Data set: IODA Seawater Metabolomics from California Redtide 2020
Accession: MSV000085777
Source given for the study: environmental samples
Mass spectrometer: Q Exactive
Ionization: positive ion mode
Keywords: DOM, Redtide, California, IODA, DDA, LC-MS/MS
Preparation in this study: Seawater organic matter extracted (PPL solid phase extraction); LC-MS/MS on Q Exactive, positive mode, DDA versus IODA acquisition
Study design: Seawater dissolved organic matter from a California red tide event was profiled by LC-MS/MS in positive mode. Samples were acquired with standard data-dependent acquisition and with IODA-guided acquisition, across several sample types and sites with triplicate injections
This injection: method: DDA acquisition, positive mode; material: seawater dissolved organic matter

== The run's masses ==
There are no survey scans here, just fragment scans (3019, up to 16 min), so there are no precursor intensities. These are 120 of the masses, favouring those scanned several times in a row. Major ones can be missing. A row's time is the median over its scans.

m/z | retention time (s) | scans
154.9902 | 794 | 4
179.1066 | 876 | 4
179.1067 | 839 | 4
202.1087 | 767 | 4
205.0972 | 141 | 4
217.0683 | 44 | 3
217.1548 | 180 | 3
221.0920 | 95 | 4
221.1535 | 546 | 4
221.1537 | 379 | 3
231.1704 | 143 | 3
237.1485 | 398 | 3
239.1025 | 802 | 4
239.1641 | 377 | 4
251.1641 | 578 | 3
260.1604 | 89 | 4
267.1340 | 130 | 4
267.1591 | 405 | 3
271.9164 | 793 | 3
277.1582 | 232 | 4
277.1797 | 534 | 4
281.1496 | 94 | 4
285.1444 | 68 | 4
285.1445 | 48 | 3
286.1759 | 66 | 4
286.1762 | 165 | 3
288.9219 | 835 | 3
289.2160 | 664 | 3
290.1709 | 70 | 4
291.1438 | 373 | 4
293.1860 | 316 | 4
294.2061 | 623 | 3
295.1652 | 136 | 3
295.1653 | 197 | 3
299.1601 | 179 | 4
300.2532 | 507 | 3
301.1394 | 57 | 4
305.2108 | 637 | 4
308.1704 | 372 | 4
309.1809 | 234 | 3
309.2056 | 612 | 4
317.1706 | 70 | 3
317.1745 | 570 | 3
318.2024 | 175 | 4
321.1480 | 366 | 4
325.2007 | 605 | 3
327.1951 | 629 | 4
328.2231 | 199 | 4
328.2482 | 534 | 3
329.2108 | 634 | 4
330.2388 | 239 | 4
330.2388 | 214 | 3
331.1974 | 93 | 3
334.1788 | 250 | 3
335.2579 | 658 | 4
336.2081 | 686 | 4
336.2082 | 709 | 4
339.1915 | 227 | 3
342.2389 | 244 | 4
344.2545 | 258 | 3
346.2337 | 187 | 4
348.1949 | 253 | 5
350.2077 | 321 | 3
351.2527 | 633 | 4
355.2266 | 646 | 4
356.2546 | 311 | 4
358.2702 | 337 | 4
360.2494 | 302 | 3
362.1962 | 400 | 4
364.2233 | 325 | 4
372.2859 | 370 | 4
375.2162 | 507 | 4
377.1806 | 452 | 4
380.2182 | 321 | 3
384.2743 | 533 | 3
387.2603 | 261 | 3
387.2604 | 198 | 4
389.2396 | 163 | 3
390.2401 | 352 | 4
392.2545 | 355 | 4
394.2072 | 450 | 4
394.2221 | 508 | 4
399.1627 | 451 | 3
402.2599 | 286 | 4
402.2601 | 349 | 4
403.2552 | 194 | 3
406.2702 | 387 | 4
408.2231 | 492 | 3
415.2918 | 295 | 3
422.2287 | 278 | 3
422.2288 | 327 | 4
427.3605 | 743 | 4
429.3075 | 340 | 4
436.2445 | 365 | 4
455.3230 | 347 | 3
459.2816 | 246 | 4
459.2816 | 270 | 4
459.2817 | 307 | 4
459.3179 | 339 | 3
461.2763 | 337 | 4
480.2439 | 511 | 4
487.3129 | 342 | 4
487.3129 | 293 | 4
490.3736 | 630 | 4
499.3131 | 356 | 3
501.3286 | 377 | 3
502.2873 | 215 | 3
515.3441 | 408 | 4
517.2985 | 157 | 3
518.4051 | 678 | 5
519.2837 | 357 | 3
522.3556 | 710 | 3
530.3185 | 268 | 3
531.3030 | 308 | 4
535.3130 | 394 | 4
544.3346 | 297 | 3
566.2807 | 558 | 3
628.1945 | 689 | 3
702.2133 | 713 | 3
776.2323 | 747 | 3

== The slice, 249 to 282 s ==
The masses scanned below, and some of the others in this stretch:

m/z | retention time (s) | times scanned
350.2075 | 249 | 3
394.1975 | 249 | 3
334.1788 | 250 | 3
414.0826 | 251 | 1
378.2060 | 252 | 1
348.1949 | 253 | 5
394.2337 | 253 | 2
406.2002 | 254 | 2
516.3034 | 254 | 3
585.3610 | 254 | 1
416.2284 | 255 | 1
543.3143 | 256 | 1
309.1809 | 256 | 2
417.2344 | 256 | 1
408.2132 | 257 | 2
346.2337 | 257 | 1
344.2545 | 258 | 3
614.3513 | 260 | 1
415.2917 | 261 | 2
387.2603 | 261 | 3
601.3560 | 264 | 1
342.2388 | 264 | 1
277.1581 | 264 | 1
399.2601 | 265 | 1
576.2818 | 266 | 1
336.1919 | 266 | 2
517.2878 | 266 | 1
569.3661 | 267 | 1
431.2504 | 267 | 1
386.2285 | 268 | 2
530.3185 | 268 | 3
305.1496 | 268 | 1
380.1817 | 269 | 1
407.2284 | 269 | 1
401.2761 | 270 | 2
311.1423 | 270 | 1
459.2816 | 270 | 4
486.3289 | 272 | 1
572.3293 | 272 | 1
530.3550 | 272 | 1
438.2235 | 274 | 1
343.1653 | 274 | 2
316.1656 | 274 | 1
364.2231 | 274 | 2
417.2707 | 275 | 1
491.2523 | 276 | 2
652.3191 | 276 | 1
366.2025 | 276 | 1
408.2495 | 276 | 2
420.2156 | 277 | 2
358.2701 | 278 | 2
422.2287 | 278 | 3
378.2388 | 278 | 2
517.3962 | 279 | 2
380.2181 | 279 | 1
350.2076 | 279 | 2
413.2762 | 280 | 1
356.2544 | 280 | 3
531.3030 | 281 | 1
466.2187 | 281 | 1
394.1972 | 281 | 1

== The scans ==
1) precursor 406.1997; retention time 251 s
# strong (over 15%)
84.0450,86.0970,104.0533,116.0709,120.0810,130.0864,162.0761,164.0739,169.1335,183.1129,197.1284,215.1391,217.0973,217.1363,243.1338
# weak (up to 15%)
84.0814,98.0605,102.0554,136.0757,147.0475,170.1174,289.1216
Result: Likely formula C17H31N3O6S ([M+H]+, ion C17H32N3O6S+). A better scan would help confirm this. (p = 0.79).
Assigned peaks:
- 289.1216 = C12H21N2O4S+
- 243.1338 = C11H19N2O4+
- 217.1363 = C10H21N2OS+
- 217.0973 = C12H13N2O2+
- 215.1391 = C10H19N2O3+
- 197.1284 = C10H17N2O2+
- 183.1129 = C9H15N2O2+
- 170.1174 = C9H16NO2+
- 169.1335 = C9H17N2O+
- 164.0739 = C6H14NO2S+
- 162.0761 = C6H12NO4+
- 147.0475 = C6H11O2S+
- 136.0757 = C8H10NO+
- 130.0864 = C6H12NO2+
- 120.0810 = C8H10N+
- 116.0709 = C5H10NO2+
- 104.0533 = C4H10NS+
- 102.0554 = C4H8NO2+
- 98.0605 = C5H8NO+
- 86.0970 = C5H12N+
- 84.0814 = C5H10N+
- 84.0450 = C4H6NO+

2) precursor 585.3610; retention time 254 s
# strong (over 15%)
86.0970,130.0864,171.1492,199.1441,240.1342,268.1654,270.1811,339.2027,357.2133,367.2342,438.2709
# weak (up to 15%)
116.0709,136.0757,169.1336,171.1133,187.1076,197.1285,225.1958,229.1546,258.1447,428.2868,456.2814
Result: Ranked ion formulas (unconfirmed): C27H49N6O8+ 0.24. Small ions: 171.1492 C9H19N2O+, 171.1133 C8H15N2O2+, 169.1336 C9H17N2O+, 136.0757 C8H10NO+, 130.0864 C6H12NO2+, 116.0709 C5H10NO2+, 86.0970 C5H12N+. Commonly read as 86.0970 (leucine or isoleucine immonium), though other structures fit.

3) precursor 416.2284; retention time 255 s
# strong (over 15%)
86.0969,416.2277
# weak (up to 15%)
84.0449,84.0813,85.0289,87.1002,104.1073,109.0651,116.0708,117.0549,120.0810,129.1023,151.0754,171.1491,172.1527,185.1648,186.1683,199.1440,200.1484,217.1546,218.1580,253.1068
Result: Small ions: 171.1491 C9H19N2O+, 129.1023 C6H13N2O+, 120.0810 C8H10N+, 117.0549 C5H9O3+, 116.0708 C5H10NO2+, 109.0651 C7H9O+, 104.1073 C5H14NO+, 86.0969 C5H12N+, 85.0289 C4H5O2+, 84.0813 C5H10N+, 84.0449 C4H6NO+. Commonly read as 86.0969 (leucine or isoleucine immonium), though other structures fit.

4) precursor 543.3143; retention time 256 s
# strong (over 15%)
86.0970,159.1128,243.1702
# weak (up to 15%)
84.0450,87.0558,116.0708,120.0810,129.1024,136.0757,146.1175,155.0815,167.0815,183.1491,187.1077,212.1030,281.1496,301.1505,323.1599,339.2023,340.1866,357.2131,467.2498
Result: Best ion formula, uncertain: C24H43N6O8+. This spectrum alone may not be enough to confirm it. (p = 0.70).
Assigned peaks:
- 357.2131 = C16H29N4O5+
- 340.1866 = C16H26N3O5+
- 323.1599 = C16H23N2O5+
- 301.1505 = C12H21N4O5+
- 281.1496 = C14H21N2O4+
- 243.1702 = C12H23N2O3+
- 212.1030 = C9H14N3O3+
- 187.1077 = C8H15N2O3+
- 183.1491 = C10H19N2O+
- 167.0815 = C8H11N2O2+
- 159.1128 = C7H15N2O2+
- 155.0815 = C7H11N2O2+
- 146.1175 = C7H16NO2+
- 136.0757 = C8H10NO+
- 129.1024 = C6H13N2O+
- 120.0810 = C8H10N+
- 116.0708 = C5H10NO2+
- 87.0558 = C3H7N2O+
- 86.0970 = C5H12N+

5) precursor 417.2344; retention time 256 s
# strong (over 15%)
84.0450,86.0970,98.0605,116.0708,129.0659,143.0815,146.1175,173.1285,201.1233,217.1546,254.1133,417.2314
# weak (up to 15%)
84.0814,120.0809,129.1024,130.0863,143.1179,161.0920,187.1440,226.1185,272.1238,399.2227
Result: Likely formula C18H32N4O7 ([M+H]+, ion C18H33N4O7+). (p = 0.71).
Assigned peaks:
- 417.2314 = C18H33N4O7+ precursor
- 272.1238 = C11H18N3O5+
- 254.1133 = C11H16N3O4+
- 226.1185 = C10H16N3O3+
- 217.1546 = C10H21N2O3+
- 201.1233 = C9H17N2O3+
- 187.1440 = C9H19N2O2+
- 173.1285 = C8H17N2O2+
- 161.0920 = C6H13N2O3+
- 146.1175 = C7H16NO2+
- 143.1179 = C7H15N2O+
- 143.0815 = C6H11N2O2+
- 130.0863 = C6H12NO2+
- 129.1024 = C6H13N2O+
- 129.0659 = C5H9N2O2+
- 120.0809 = C8H10N+
- 116.0708 = C5H10NO2+
- 98.0605 = C5H8NO+
- 86.0970 = C5H12N+
- 84.0814 = C5H10N+
- 84.0450 = C4H6NO+

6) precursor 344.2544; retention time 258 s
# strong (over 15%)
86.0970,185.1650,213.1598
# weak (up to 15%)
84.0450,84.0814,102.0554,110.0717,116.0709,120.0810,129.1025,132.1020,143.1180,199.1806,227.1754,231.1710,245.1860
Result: [M+H]+ of C17H33N3O4; a weak lead is Val-Leu-Ile, CCC(C)C(NC(=O)C(CC(C)C)NC(=O)C(N)C(C)C)C(=O)O or something close to it. (p = 0.51). Class: Polypeptides.
Assigned peaks:
- 245.1860 = C12H25N2O3+
- 213.1598 = C11H21N2O2+
- 199.1806 = C11H23N2O+
- 185.1650 = C10H21N2O+
- 129.1025 = C6H13N2O+
- 120.0810 = C8H10N+
- 116.0709 = C5H10NO2+
- 110.0717 = C5H8N3+
- 86.0970 = C5H12N+
- 84.0814 = C5H10N+
- 84.0450 = C4H6NO+

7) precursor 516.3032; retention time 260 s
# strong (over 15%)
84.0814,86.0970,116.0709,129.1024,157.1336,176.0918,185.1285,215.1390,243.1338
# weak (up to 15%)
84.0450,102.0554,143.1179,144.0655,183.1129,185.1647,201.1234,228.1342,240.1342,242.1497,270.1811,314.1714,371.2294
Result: Best ion formula, uncertain: C23H42N5O8+. A better scan would help confirm this. (p = 0.81).
Assigned peaks:
- 371.2294 = C17H31N4O5+
- 314.1714 = C14H24N3O5+
- 270.1811 = C13H24N3O3+
- 243.1338 = C11H19N2O4+
- 242.1497 = C11H20N3O3+
- 240.1342 = C11H18N3O3+
- 228.1342 = C10H18N3O3+
- 215.1390 = C10H19N2O3+
- 201.1234 = C9H17N2O3+
- 185.1647 = C10H21N2O+
- 185.1285 = C9H17N2O2+
- 183.1129 = C9H15N2O2+
- 176.0918 = C7H14NO4+
- 157.1336 = C8H17N2O+
- 144.0655 = C6H10NO3+
- 143.1179 = C7H15N2O+
- 129.1024 = C6H13N2O+
- 116.0709 = C5H10NO2+
- 102.0554 = C4H8NO2+
- 86.0970 = C5H12N+
- 84.0814 = C5H10N+
- 84.0450 = C4H6NO+

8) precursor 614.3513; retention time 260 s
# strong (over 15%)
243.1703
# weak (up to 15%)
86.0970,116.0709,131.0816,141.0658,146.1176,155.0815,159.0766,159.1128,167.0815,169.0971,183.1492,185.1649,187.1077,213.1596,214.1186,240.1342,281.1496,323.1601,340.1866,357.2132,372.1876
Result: Small ions: 159.0766 C6H11N2O3+, 146.1176 C7H16NO2+, 86.0970 C5H12N+.

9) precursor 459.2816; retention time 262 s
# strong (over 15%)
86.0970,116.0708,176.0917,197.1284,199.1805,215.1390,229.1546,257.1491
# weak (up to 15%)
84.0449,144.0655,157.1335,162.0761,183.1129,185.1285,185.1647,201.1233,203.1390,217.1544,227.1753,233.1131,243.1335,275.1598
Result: Best ion formula, uncertain: C21H39N4O7+. (p = 0.54).
Assigned peaks:
- 275.1598 = C12H23N2O5+
- 257.1491 = C12H21N2O4+
- 243.1335 = C11H19N2O4+
- 233.1131 = C9H17N2O5+
- 229.1546 = C11H21N2O3+
- 227.1753 = C12H23N2O2+
- 217.1544 = C10H21N2O3+
- 215.1390 = C10H19N2O3+
- 203.1390 = C9H19N2O3+
- 201.1233 = C9H17N2O3+
- 199.1805 = C11H23N2O+
- 197.1284 = C10H17N2O2+
- 185.1647 = C10H21N2O+
- 185.1285 = C9H17N2O2+
- 183.1129 = C9H15N2O2+
- 176.0917 = C7H14NO4+
- 162.0761 = C6H12NO4+
- 157.1335 = C8H17N2O+
- 144.0655 = C6H10NO3+
- 116.0708 = C5H10NO2+
- 86.0970 = C5H12N+
- 84.0449 = C4H6NO+

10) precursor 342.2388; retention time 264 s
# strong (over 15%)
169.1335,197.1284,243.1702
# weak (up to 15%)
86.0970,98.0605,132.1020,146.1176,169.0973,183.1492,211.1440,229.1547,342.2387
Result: Likely formula C17H31N3O4 ([M+H]+, ion C17H32N3O4+). (p = 0.99).
Assigned peaks:
- 342.2387 = C17H32N3O4+ precursor
- 243.1702 = C12H23N2O3+
- 229.1547 = C11H21N2O3+
- 197.1284 = C10H17N2O2+
- 183.1492 = C10H19N2O+
- 169.1335 = C9H17N2O+
- 146.1176 = C7H16NO2+
- 98.0605 = C5H8NO+
- 86.0970 = C5H12N+

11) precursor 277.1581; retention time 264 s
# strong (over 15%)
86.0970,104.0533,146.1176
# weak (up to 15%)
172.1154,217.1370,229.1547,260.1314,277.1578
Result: Likely formula C12H24N2O3S ([M+H]+, ion C12H25N2O3S+). (p = 0.99). Class: Carboxylic acids and derivatives.
Assigned peaks:
- 277.1578 = C12H25N2O3S+ precursor
- 229.1547 = C11H21N2O3+
- 217.1370 = C10H21N2OS+
- 172.1154 = C9H18NS+
- 146.1176 = C7H16NO2+
- 104.0533 = C4H10NS+
- 86.0970 = C5H12N+

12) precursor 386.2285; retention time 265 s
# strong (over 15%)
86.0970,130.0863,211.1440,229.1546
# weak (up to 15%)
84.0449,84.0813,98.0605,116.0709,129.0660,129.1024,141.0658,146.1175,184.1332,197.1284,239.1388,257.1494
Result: Likely formula C18H31N3O6 ([M+H]+, ion C18H32N3O6+). (p = 0.95).
Assigned peaks:
- 239.1388 = C12H19N2O3+
- 229.1546 = C11H21N2O3+
- 211.1440 = C11H19N2O2+
- 197.1284 = C10H17N2O2+
- 184.1332 = C10H18NO2+
- 130.0863 = C6H12NO2+
- 129.0660 = C5H9N2O2+
- 116.0709 = C5H10NO2+
- 98.0605 = C5H8NO+
- 86.0970 = C5H12N+
- 84.0449 = C4H6NO+

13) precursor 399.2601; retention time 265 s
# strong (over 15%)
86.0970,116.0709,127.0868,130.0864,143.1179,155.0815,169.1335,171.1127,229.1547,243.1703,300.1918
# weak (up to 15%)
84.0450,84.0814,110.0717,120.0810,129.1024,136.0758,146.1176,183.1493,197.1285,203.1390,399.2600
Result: Likely formula C19H34N4O5 ([M+H]+, ion C19H35N4O5+). (p = 0.79).
Assigned peaks:
- 399.2600 = C19H35N4O5+ precursor
- 300.1918 = C14H26N3O4+
- 243.1703 = C12H23N2O3+
- 229.1547 = C11H21N2O3+
- 203.1390 = C9H19N2O3+
- 197.1285 = C10H17N2O2+
- 183.1493 = C10H19N2O+
- 171.1127 = C8H15N2O2+
- 169.1335 = C9H17N2O+
- 155.0815 = C7H11N2O2+
- 146.1176 = C7H16NO2+
- 143.1179 = C7H15N2O+
- 136.0758 = C8H10NO+
- 130.0864 = C6H12NO2+
- 129.1024 = C6H13N2O+
- 127.0868 = C6H11N2O+
- 120.0810 = C8H10N+
- 116.0709 = C5H10NO2+
- 110.0717 = C5H8N3+
- 86.0970 = C5H12N+
- 84.0814 = C5H10N+
- 84.0450 = C4H6NO+

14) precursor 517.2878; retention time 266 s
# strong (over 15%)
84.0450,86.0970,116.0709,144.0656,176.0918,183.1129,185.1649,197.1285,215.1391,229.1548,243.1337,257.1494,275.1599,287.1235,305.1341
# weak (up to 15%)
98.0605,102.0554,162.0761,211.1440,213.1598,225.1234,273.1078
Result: Ranked ion formulas (unconfirmed): C26H42N2NaO7+ 0.17. Small ions: 144.0656 C6H10NO3+, 116.0709 C5H10NO2+, 102.0554 C4H8NO2+, 98.0605 C5H8NO+, 86.0970 C5H12N+, 84.0450 C4H6NO+. Commonly read as 86.0970 (leucine or isoleucine immonium), 84.0450 (glutamate or glutamine fragment), though other structures fit.

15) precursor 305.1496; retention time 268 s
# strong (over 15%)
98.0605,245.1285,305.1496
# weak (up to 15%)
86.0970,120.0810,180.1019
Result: Ion formula C16H21N2O4+; adduct and structure open. (p = 1.00). Class: Carboxylic acids and derivatives.
Ranked candidates:
- CNC(CCC(=O)O)C(=O)NC(Cc1ccccc1)C(=O)OC as [M+H-H2O]+: 9%
- COC(=O)C(Cc1ccccc1)NC(=O)C1CCCN1C=O as [M+H]+: 9%
- COC(=O)C(Cc1ccccc1)NC(=O)C1CCC(=O)N1C as [M+H]+ (in silico): 6%
- none of these: 76%
Assigned peaks:
- 305.1496 = C16H21N2O4+ precursor
- 245.1285 = C14H17N2O2+
- 120.0810 = C8H10N+
- 98.0605 = C5H8NO+
- 86.0970 = C5H12N+

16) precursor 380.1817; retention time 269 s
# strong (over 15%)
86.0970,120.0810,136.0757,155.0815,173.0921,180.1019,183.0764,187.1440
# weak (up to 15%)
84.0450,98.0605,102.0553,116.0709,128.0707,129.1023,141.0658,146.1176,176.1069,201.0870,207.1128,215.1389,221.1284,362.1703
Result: Likely formula C18H25N3O6 ([M+H]+, ion C18H26N3O6+). (p = 0.99).
Ranked candidates for C18H25N3O6 [M+H]+:
- COC(=O)C(Cc1ccccc1)NC(=O)C(C)NC(=O)C(N)CCC(=O)O (in silico): 10%
- none of these: 90%
Assigned peaks:
- 221.1284 = C12H17N2O2+
- 215.1389 = C10H19N2O3+
- 207.1128 = C11H15N2O2+
- 201.0870 = C8H13N2O4+
- 187.1440 = C9H19N2O2+
- 183.0764 = C8H11N2O3+
- 180.1019 = C10H14NO2+
- 176.1069 = C11H14NO+
- 173.0921 = C7H13N2O3+
- 155.0815 = C7H11N2O2+
- 146.1176 = C7H16NO2+
- 141.0658 = C6H9N2O2+
- 136.0757 = C8H10NO+
- 129.1023 = C6H13N2O+
- 128.0707 = C6H10NO2+
- 120.0810 = C8H10N+
- 116.0709 = C5H10NO2+
- 102.0553 = C4H8NO2+
- 98.0605 = C5H8NO+
- 86.0970 = C5H12N+
- 84.0450 = C4H6NO+

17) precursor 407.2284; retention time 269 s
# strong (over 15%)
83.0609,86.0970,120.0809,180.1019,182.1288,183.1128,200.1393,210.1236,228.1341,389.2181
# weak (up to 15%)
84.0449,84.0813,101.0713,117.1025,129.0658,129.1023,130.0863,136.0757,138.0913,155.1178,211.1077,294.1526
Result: Likely formula C20H30N4O5 ([M+H]+, ion C20H31N4O5+). (p = 0.99). Class: Polypeptides.
Ranked candidates for C20H30N4O5 [M+H]+:
- COC(=O)C(Cc1ccccc1)NC(=O)C(NC(=O)C(N)CCC(N)=O)C(C)C (in silico): 16%
- none of these: 84%
Assigned peaks:
- 389.2181 = C20H29N4O4+
- 228.1341 = C10H18N3O3+
- 211.1077 = C10H15N2O3+
- 210.1236 = C10H16N3O2+
- 200.1393 = C9H18N3O2+
- 183.1128 = C9H15N2O2+
- 182.1288 = C9H16N3O+
- 180.1019 = C10H14NO2+
- 155.1178 = C8H15N2O+
- 138.0913 = C8H12NO+
- 136.0757 = C8H10NO+
- 130.0863 = C6H12NO2+
- 129.1023 = C6H13N2O+
- 129.0658 = C5H9N2O2+
- 120.0809 = C8H10N+
- 117.1025 = C5H13N2O+
- 101.0713 = C4H9N2O+
- 86.0970 = C5H12N+
- 84.0813 = C5H10N+
- 84.0449 = C4H6NO+
- 83.0609 = C4H7N2+

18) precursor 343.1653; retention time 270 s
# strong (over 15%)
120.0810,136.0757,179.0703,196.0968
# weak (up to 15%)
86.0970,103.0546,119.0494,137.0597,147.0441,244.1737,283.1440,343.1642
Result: Likely formula C19H22N2O4 ([M+H]+, ion C19H23N2O4+). (p = 0.98). Class: Carboxylic acids and derivatives.
Ranked candidates for C19H22N2O4 [M+H]+:
- COC(=O)C(Cc1ccc(O)cc1)NC(=O)C(N)Cc1ccccc1 (in silico): 19%
- none of these: 81%
Assigned peaks:
- 343.1642 = C19H23N2O4+ precursor
- 196.0968 = C10H14NO3+
- 179.0703 = C10H11O3+
- 137.0597 = C8H9O2+
- 136.0757 = C8H10NO+
- 120.0810 = C8H10N+

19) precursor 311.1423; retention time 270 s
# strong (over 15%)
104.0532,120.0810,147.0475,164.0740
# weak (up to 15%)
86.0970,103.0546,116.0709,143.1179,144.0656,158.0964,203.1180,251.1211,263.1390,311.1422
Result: [M+H]+ of C15H22N2O3S; probably COC(=O)C(CCSC)NC(=O)C(N)Cc1ccccc1 or a near isomer. (p = 0.74). Class: Carboxylic acids and derivatives.
Assigned peaks:
- 311.1422 = C15H23N2O3S+ precursor
- 203.1180 = C12H15N2O+
- 164.0740 = C6H14NO2S+
- 147.0475 = C6H11O2S+
- 120.0810 = C8H10N+
- 104.0532 = C4H10NS+

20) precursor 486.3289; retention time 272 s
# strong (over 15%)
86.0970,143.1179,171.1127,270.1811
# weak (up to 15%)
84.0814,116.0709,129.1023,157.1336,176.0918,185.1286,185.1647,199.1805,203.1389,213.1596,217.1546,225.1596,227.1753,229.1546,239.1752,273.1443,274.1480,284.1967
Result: Likely formula C23H43N5O6 ([M+H]+, ion C23H44N5O6+). (p = 0.94).
Assigned peaks:
- 284.1967 = C14H26N3O3+
- 273.1443 = C12H21N2O5+
- 270.1811 = C13H24N3O3+
- 239.1752 = C13H23N2O2+
- 227.1753 = C12H23N2O2+
- 225.1596 = C12H21N2O2+
- 217.1546 = C10H21N2O3+
- 213.1596 = C11H21N2O2+
- 203.1389 = C9H19N2O3+
- 199.1805 = C11H23N2O+
- 185.1647 = C10H21N2O+
- 185.1286 = C9H17N2O2+
- 171.1127 = C8H15N2O2+
- 157.1336 = C8H17N2O+
- 143.1179 = C7H15N2O+
- 129.1023 = C6H13N2O+
- 86.0970 = C5H12N+

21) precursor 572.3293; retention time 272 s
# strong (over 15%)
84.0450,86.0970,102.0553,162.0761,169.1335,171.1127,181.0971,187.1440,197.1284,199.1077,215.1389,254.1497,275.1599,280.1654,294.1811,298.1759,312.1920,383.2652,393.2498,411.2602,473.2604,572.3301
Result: Likely formula C26H45N5O9 ([M+H]+, ion C26H46N5O9+). (p = 0.91).
Assigned peaks:
- 572.3301 = C26H46N5O9+ precursor
- 473.2604 = C21H37N4O8+
- 312.1920 = C15H26N3O4+
- 298.1759 = C14H24N3O4+
- 294.1811 = C15H24N3O3+
- 280.1654 = C14H22N3O3+
- 275.1599 = C12H23N2O5+
- 254.1497 = C12H20N3O3+
- 215.1389 = C10H19N2O3+
- 199.1077 = C9H15N2O3+
- 197.1284 = C10H17N2O2+
- 187.1440 = C9H19N2O2+
- 181.0971 = C9H13N2O2+
- 171.1127 = C8H15N2O2+
- 169.1335 = C9H17N2O+
- 162.0761 = C6H12NO4+
- 102.0553 = C4H8NO2+
- 86.0970 = C5H12N+
- 84.0450 = C4H6NO+

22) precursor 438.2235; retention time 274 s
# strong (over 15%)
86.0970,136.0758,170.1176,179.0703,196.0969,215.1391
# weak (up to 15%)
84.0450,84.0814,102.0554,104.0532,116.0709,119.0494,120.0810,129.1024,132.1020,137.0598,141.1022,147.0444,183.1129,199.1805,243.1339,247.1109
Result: Likely formula C21H31N3O7 ([M+H]+, ion C21H32N3O7+). (p = 0.98). Class: Polypeptides.
Assigned peaks:
- 243.1339 = C11H19N2O4+
- 215.1391 = C10H19N2O3+
- 196.0969 = C10H14NO3+
- 183.1129 = C9H15N2O2+
- 179.0703 = C10H11O3+
- 170.1176 = C9H16NO2+
- 141.1022 = C7H13N2O+
- 137.0598 = C8H9O2+
- 136.0758 = C8H10NO+
- 120.0810 = C8H10N+
- 116.0709 = C5H10NO2+
- 102.0554 = C4H8NO2+
- 86.0970 = C5H12N+
- 84.0450 = C4H6NO+

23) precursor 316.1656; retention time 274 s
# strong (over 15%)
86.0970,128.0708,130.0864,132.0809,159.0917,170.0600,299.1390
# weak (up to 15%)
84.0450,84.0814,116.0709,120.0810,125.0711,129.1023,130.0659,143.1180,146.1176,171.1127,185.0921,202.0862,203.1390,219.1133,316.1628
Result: Likely formula C17H21N3O3 ([M+H]+, ion C17H22N3O3+). (p = 0.97). Class: Carboxylic acids and derivatives.
Ranked candidates for C17H21N3O3 [M+H]+:
- COC(=O)C1CCCN1C(=O)C(N)Cc1c[nH]c2ccccc12 (in silico): 7%
- CC1(C(=O)O)CCCN1C(=O)C(N)Cc1c[nH]c2ccccc12: 4%
- NC(Cc1c[nH]c2ccccc12)C(=O)N1CCCCC1C(=O)O (in silico): 3%
- none of these: 86%
Assigned peaks:
- 316.1628 = C17H22N3O3+ precursor
- 299.1390 = C17H19N2O3+
- 202.0862 = C12H12NO2+
- 185.0921 = C8H13N2O3+
- 170.0600 = C11H8NO+
- 159.0917 = C10H11N2+
- 146.1176 = C7H16NO2+
- 143.1180 = C7H15N2O+
- 132.0809 = C9H10N+
- 130.0864 = C6H12NO2+
- 130.0659 = C9H8N+
- 128.0708 = C6H10NO2+
- 125.0711 = C6H9N2O+
- 120.0810 = C8H10N+
- 116.0709 = C5H10NO2+
- 86.0970 = C5H12N+
- 84.0814 = C5H10N+
- 84.0450 = C4H6NO+

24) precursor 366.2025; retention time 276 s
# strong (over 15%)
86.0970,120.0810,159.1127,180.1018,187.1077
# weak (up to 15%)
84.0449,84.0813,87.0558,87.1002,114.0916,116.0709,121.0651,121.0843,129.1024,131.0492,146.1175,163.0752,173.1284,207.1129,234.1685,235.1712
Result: Likely formula C18H27N3O5 ([M+H]+, ion C18H28N3O5+). (p = 1.00). Class: Polypeptides.
Assigned peaks:
- 187.1077 = C8H15N2O3+
- 180.1018 = C10H14NO2+
- 173.1284 = C8H17N2O2+
- 163.0752 = C10H11O2+
- 159.1127 = C7H15N2O2+
- 120.0810 = C8H10N+
- 114.0916 = C6H12NO+
- 87.0558 = C3H7N2O+
- 86.0970 = C5H12N+

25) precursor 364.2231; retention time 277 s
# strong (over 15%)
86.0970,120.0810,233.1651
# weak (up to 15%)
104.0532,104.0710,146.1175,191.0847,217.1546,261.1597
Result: Likely formula C19H29N3O4 ([M+H]+, ion C19H30N3O4+). (p = 0.97).
Assigned peaks:
- 261.1597 = C15H21N2O2+
- 233.1651 = C14H21N2O+
- 217.1546 = C10H21N2O3+
- 146.1175 = C7H16NO2+
- 120.0810 = C8H10N+
- 104.0710 = C4H10NO2+
- 86.0970 = C5H12N+

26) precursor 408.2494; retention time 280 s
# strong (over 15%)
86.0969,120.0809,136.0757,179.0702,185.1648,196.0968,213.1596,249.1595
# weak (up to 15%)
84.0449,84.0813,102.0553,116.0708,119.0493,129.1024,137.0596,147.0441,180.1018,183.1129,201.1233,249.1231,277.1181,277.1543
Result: Likely formula C21H33N3O5 ([M+H]+, ion C21H34N3O5+). (p = 1.00). Class: Polypeptides.
Assigned peaks:
- 277.1543 = C15H21N2O3+
- 249.1595 = C14H21N2O2+
- 249.1231 = C13H17N2O3+
- 213.1596 = C11H21N2O2+
- 201.1233 = C9H17N2O3+
- 196.0968 = C10H14NO3+
- 185.1648 = C10H21N2O+
- 183.1129 = C9H15N2O2+
- 180.1018 = C10H14NO2+
- 179.0702 = C10H11O3+
- 147.0441 = C9H7O2+
- 137.0596 = C8H9O2+
- 136.0757 = C8H10NO+
- 120.0809 = C8H10N+
- 119.0493 = C8H7O+
- 102.0553 = C4H8NO2+
- 86.0969 = C5H12N+
- 84.0813 = C5H10N+
- 84.0449 = C4H6NO+

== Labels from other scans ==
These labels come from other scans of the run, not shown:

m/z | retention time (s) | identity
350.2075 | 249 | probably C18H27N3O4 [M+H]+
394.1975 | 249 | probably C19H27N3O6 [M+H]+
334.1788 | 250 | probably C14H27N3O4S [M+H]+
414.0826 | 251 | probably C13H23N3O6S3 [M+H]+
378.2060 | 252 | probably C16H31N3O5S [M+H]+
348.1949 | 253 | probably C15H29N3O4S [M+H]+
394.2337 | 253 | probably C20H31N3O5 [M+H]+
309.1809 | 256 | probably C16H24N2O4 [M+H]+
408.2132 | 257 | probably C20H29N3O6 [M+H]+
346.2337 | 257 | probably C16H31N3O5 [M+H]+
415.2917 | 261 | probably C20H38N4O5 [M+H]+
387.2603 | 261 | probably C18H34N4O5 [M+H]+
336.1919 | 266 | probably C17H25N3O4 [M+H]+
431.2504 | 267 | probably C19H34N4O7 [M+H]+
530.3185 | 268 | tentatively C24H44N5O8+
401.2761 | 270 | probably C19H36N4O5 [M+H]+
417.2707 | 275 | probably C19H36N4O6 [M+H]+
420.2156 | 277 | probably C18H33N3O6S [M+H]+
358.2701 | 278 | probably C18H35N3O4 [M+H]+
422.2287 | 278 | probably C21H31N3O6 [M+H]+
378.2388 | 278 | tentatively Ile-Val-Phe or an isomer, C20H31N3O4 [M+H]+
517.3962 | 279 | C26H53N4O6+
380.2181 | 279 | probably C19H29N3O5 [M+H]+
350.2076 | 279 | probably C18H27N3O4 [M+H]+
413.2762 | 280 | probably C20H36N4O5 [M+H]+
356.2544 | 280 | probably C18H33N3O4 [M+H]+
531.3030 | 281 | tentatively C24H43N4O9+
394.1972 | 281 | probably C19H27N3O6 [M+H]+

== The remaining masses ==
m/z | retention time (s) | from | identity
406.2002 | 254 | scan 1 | probably C17H31N3O6S [M+H]+
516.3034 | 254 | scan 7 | tentatively C23H42N5O8+
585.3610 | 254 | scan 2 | unassigned
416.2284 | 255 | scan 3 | unassigned
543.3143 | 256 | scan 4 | tentatively C24H43N6O8+
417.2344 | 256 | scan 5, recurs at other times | probably C18H32N4O7 [M+H]+ (perhaps background, or a peak's tail)
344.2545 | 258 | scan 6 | tentatively Val-Leu-Ile or an isomer, C17H33N3O4 [M+H]+
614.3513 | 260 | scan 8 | unassigned
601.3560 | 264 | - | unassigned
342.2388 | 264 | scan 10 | probably C17H31N3O4 [M+H]+
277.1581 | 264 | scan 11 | probably C12H24N2O3S [M+H]+
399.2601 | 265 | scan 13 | probably C19H34N4O5 [M+H]+
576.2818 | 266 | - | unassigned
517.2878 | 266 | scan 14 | unassigned
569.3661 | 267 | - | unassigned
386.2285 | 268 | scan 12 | probably C18H31N3O6 [M+H]+
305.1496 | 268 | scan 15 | C16H21N2O4+
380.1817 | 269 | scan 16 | probably C18H25N3O6 [M+H]+
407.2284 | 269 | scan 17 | probably C20H30N4O5 [M+H]+
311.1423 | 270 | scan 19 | likely COC(=O)C(CCSC)NC(=O)C(N)Cc1ccccc1 or an isomer, C15H22N2O3S [M+H]+
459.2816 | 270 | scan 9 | tentatively C21H39N4O7+
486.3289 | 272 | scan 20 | probably C23H43N5O6 [M+H]+
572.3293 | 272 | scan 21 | probably C26H45N5O9 [M+H]+
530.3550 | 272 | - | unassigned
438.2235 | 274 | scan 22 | probably C21H31N3O7 [M+H]+
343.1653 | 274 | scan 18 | probably C19H22N2O4 [M+H]+
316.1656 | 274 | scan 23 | probably C17H21N3O3 [M+H]+
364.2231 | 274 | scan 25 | probably C19H29N3O4 [M+H]+
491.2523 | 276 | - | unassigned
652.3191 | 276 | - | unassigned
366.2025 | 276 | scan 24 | probably C18H27N3O5 [M+H]+
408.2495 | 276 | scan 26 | probably C21H33N3O5 [M+H]+
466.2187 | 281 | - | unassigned